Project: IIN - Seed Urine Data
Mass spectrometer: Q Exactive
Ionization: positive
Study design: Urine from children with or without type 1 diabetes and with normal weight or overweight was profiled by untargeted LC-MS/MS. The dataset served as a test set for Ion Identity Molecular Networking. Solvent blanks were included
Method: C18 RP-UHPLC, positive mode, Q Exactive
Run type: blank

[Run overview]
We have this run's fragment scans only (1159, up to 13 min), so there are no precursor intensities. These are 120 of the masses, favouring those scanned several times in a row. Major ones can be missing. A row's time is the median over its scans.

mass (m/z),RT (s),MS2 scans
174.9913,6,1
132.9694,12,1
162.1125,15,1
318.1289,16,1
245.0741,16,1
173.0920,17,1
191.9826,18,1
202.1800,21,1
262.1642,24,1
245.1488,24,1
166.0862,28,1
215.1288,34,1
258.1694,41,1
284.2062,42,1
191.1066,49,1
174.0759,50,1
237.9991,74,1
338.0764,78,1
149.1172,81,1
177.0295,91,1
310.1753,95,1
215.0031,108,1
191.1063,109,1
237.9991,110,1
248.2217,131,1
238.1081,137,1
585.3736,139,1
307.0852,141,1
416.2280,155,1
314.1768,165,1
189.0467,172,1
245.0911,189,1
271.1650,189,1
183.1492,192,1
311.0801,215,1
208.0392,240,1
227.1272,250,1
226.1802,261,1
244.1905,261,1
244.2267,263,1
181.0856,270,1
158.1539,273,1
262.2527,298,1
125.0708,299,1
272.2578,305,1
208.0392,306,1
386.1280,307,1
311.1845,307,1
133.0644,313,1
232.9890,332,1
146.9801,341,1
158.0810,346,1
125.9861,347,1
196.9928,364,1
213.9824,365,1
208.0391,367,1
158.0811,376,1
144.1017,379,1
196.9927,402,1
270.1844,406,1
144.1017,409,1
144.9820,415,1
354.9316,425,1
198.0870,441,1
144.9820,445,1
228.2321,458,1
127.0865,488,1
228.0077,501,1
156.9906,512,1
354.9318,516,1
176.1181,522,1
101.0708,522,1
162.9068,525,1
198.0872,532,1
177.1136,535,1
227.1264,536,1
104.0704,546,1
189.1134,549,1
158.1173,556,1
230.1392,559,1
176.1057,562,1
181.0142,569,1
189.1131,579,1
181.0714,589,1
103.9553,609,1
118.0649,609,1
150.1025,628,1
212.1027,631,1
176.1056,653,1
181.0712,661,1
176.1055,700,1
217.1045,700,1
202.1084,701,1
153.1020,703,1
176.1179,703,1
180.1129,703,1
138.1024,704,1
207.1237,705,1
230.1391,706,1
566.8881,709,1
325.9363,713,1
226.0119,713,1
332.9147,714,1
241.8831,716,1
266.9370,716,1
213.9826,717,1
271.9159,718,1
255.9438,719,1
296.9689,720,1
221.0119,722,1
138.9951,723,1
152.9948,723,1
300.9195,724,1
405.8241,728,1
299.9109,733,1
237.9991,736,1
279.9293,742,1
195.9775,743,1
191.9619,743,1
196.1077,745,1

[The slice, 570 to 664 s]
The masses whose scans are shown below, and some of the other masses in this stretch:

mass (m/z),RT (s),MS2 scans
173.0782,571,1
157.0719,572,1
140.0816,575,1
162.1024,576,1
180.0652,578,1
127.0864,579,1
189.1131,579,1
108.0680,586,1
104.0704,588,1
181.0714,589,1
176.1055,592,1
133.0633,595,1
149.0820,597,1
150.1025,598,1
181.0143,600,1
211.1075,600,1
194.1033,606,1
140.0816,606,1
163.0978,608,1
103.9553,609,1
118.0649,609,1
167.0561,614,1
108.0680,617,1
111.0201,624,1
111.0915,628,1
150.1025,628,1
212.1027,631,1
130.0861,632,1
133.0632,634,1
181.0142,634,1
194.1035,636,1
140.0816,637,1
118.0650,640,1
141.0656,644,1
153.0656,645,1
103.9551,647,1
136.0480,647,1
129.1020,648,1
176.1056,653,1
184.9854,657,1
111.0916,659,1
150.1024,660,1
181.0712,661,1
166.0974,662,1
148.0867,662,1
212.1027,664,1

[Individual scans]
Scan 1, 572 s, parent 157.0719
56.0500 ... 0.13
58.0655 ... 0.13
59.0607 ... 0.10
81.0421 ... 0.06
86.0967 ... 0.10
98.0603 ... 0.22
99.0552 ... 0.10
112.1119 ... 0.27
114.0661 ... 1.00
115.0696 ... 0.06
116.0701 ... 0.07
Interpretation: C5H9N4O2+; most likely C5H8N4O2 as [M+H]+. No structure assigned.
Peak formulas, by exact mass:
  56.0500 C3H6N+ loss of C2H3N3O2
  58.0655 C3H8N+ loss of C2HN3O2
  59.0607 C2H7N2+ loss of C3H2N2O2
  99.0552 C4H7N2O+ loss of CH2N2O
  114.0661 C4H8N3O+ loss of HNCO

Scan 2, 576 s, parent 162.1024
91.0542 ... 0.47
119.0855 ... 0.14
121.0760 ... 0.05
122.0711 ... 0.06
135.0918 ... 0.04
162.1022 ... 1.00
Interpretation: Ion formula C9H12N3+; adduct and structure open.
Peak formulas, by exact mass:
  91.0542 C7H7+ loss of C2H5N3
  121.0760 C7H9N2+ loss of C2H3N
  122.0711 C6H8N3+ loss of C3H4
  135.0918 C8H11N2+ loss of HCN
  162.1022 precursor

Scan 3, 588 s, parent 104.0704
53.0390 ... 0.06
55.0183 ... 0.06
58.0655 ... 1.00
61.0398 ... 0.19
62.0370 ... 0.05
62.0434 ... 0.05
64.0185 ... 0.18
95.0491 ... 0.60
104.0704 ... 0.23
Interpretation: C4H10NO2+; most likely C4H9NO2 as [M+H]+. No structure assigned. Likely class: Carboxylic acids and derivatives.
Peak formulas, by exact mass:
  55.0183 C3H3O+
  58.0655 C3H8N+ loss of CH2O2
  104.0704 precursor
Chance of each structure for C4H9NO2 [M+H]+:
  0.43 2-aminobutyric acid, CCC(N)C(=O)O
  0.08 Dimethylglycine, CN(C)CC(=O)O
  0.49 something else

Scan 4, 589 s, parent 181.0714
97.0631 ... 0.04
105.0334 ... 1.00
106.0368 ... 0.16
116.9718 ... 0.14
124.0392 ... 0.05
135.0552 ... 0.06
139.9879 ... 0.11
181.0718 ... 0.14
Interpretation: Tentative composition C7H9N4O2+. The call may need more than this one scan.

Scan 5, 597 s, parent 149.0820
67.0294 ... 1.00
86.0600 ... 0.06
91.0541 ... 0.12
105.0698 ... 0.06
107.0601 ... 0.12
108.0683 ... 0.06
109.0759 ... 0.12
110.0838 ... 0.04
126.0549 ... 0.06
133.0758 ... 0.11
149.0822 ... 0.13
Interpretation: Ion formula C7H9N4+; adduct and structure open.
Peak formulas, by exact mass:
  67.0294 C3H3N2+ loss of C4H6N2
  107.0601 C6H7N2+ loss of CH2N2
  109.0759 C6H9N2+ loss of CN2
  149.0822 precursor

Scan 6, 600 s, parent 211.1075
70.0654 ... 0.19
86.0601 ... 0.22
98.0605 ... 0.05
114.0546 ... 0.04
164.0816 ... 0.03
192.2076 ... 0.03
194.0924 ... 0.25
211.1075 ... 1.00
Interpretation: Ion formula C10H15N2O3+; adduct and structure open. Likely class: Carboxylic acids and derivatives.
Peak formulas, by exact mass:
  70.0654 C4H8N+ loss of C6H7NO3
  86.0601 C4H8NO+ loss of C6H7NO2
  98.0605 C5H8NO+ loss of C5H7NO2
  114.0546 C5H8NO2+ loss of C5H7NO
  211.1075 precursor

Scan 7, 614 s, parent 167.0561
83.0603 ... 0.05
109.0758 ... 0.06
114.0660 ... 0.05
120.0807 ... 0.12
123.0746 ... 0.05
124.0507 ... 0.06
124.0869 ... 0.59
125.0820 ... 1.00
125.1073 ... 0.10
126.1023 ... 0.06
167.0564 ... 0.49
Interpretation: Tentative composition C6H7N4O2+. The call may need more than this one scan. Some main peaks are unassigned, so the spectrum may be mixed.

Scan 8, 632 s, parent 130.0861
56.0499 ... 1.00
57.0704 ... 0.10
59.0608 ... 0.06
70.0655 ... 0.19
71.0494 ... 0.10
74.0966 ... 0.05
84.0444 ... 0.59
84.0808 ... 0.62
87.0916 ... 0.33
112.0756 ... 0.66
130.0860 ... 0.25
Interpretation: C6H12NO2+; most likely C6H11NO2 as [M+H]+. No structure assigned.
Peak formulas, by exact mass:
  56.0499 C3H6N+ loss of C3H6O2
  57.0704 C4H9+ loss of C2H3NO2
  70.0655 C4H8N+ loss of C2H4O2
  71.0494 C4H7O+ loss of C2H5NO
  74.0966 C4H12N+ loss of C2O2
  84.0444 C4H6NO+ loss of C2H6O
  84.0808 C5H10N+ loss of CH2O2
  112.0756 C6H10NO+ loss of H2O
  130.0860 precursor

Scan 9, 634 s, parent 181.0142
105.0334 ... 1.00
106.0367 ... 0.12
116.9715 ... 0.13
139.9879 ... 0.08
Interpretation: Likely inorganic or metal-containing ion. A better scan would help confirm this.

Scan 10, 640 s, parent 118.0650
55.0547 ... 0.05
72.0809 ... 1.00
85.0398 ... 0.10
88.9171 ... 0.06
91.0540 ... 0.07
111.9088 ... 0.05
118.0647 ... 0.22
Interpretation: Tentative composition C8H8N+. A better scan would help confirm this. Some main peaks are unassigned, so the spectrum may be mixed.

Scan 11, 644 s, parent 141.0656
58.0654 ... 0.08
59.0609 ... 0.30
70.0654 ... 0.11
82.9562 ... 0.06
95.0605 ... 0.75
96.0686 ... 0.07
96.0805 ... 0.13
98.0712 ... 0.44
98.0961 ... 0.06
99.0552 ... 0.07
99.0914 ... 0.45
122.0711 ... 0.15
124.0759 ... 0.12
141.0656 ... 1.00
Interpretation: C6H9N2O2+; most likely C6H8N2O2 as [M+H]+. No structure assigned.

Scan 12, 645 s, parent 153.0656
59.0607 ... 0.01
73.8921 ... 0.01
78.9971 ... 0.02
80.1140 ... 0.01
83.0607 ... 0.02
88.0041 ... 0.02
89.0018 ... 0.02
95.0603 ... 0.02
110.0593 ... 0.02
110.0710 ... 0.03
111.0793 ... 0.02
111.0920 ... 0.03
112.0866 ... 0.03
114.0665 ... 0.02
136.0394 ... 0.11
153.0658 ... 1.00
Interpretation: C7H9N2O2+; most likely C7H8N2O2 as [M+H]+. No structure assigned.

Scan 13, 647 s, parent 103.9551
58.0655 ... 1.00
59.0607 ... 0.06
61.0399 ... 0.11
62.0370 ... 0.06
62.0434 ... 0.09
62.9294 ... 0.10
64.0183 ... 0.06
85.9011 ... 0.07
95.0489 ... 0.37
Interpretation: No annotation.

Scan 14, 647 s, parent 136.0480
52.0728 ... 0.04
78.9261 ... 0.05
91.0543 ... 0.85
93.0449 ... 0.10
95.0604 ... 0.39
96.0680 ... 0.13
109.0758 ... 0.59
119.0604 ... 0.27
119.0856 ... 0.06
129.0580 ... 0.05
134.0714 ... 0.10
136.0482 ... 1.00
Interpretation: Ion formula C4H7N3NaO+; adduct and structure open. Another ion of the same compound would help confirm this.

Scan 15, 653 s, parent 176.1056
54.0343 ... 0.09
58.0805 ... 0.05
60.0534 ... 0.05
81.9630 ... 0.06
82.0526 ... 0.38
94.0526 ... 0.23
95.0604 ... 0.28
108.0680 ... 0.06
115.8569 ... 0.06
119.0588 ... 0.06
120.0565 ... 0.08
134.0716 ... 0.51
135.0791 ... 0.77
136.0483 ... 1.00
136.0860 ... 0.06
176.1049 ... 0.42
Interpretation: Tentative composition C11H14NO+. The call may need more than this one scan.

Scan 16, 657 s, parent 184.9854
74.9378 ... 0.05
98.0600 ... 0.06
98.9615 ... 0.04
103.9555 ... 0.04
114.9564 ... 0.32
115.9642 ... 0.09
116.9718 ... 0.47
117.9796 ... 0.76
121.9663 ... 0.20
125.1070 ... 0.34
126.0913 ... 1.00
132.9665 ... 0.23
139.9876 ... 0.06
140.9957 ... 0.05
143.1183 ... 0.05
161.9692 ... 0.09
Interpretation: Likely inorganic or metal-containing ion.

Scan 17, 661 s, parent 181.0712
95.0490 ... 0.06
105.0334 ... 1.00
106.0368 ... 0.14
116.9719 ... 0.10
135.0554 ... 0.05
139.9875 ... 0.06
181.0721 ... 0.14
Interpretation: Tentative composition C7H9N4O2+. The call may need more than this one scan.

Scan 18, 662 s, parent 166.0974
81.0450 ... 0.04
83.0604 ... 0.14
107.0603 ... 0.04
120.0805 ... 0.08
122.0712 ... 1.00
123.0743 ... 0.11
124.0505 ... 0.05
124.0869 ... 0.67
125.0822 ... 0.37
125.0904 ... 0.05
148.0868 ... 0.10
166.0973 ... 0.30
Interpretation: C8H12N3O+; most likely C8H11N3O as [M+H]+. No structure assigned.
Peak formulas, by exact mass:
  81.0450 C4H5N2+ loss of C4H7NO
  83.0604 C4H7N2+ loss of C4H5NO
  107.0603 C6H7N2+ loss of C2H5NO
  122.0712 C6H8N3+ loss of C2H4O
  124.0505 C5H6N3O+ loss of C3H6
  124.0869 C6H10N3+ loss of C2H2O
  148.0868 C8H10N3+ loss of H2O
  166.0973 precursor
Chance of each structure for C8H11N3O [M+H]+:
  0.05 N-[(2-methylpyrimidin-4-yl)methyl]acetamide, CC(=O)NCc1ccnc(C)n1
  0.05 CC(=O)Cc1cnc(C)nc1N (in silico)
  0.03 Cc1ncc(CCC=O)c(N)n1 (in silico)
  0.87 something else

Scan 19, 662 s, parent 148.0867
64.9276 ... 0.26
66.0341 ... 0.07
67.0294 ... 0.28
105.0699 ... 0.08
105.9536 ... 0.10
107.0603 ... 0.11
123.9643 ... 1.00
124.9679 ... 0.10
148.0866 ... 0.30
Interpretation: Tentative composition C8H10N3+. Some main peaks are unassigned, so the spectrum may be mixed.

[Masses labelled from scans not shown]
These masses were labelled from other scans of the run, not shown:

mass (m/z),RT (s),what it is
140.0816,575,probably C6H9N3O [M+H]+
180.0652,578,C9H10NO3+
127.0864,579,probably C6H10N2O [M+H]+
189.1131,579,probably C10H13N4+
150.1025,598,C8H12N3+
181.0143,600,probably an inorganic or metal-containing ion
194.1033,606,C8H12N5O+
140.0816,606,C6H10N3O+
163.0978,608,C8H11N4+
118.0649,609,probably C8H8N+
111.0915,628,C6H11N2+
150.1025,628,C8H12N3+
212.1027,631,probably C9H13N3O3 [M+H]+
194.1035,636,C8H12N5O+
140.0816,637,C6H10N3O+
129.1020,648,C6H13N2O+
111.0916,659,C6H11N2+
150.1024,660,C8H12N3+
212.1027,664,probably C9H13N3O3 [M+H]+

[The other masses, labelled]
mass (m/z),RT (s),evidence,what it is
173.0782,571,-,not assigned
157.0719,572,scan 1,probably C5H8N4O2 [M+H]+
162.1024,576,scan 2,C9H12N3+
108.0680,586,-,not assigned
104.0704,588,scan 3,probably C4H9NO2 [M+H]+
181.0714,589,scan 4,tentatively C7H9N4O2+
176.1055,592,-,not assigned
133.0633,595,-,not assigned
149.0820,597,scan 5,C7H9N4+
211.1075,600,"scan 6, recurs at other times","C10H15N2O3+ (perhaps background, or a peak's tail)"
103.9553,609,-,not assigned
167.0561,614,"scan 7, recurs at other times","tentatively C6H7N4O2+ (the spectrum may be mixed) (perhaps background, or a peak's tail)"
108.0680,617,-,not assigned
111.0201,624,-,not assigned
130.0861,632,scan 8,probably C6H11NO2 [M+H]+
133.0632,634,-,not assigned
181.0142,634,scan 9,probably an inorganic or metal-containing ion
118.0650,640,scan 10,tentatively C8H8N+ (the spectrum may be mixed)
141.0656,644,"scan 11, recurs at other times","probably C6H8N2O2 [M+H]+ (perhaps background, or a peak's tail)"
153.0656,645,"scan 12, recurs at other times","probably C7H8N2O2 [M+H]+ (perhaps background, or a peak's tail)"
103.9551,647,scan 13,not assigned
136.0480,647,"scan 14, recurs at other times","probably C4H7N3NaO+ (perhaps background, or a peak's tail)"
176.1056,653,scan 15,tentatively C11H14NO+
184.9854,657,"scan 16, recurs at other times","probably an inorganic or metal-containing ion (perhaps background, or a peak's tail)"
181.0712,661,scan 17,tentatively C7H9N4O2+
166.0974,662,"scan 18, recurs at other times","probably C8H11N3O [M+H]+ (perhaps background, or a peak's tail)"
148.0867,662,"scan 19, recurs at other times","tentatively C8H10N3+ (the spectrum may be mixed) (perhaps background, or a peak's tail)"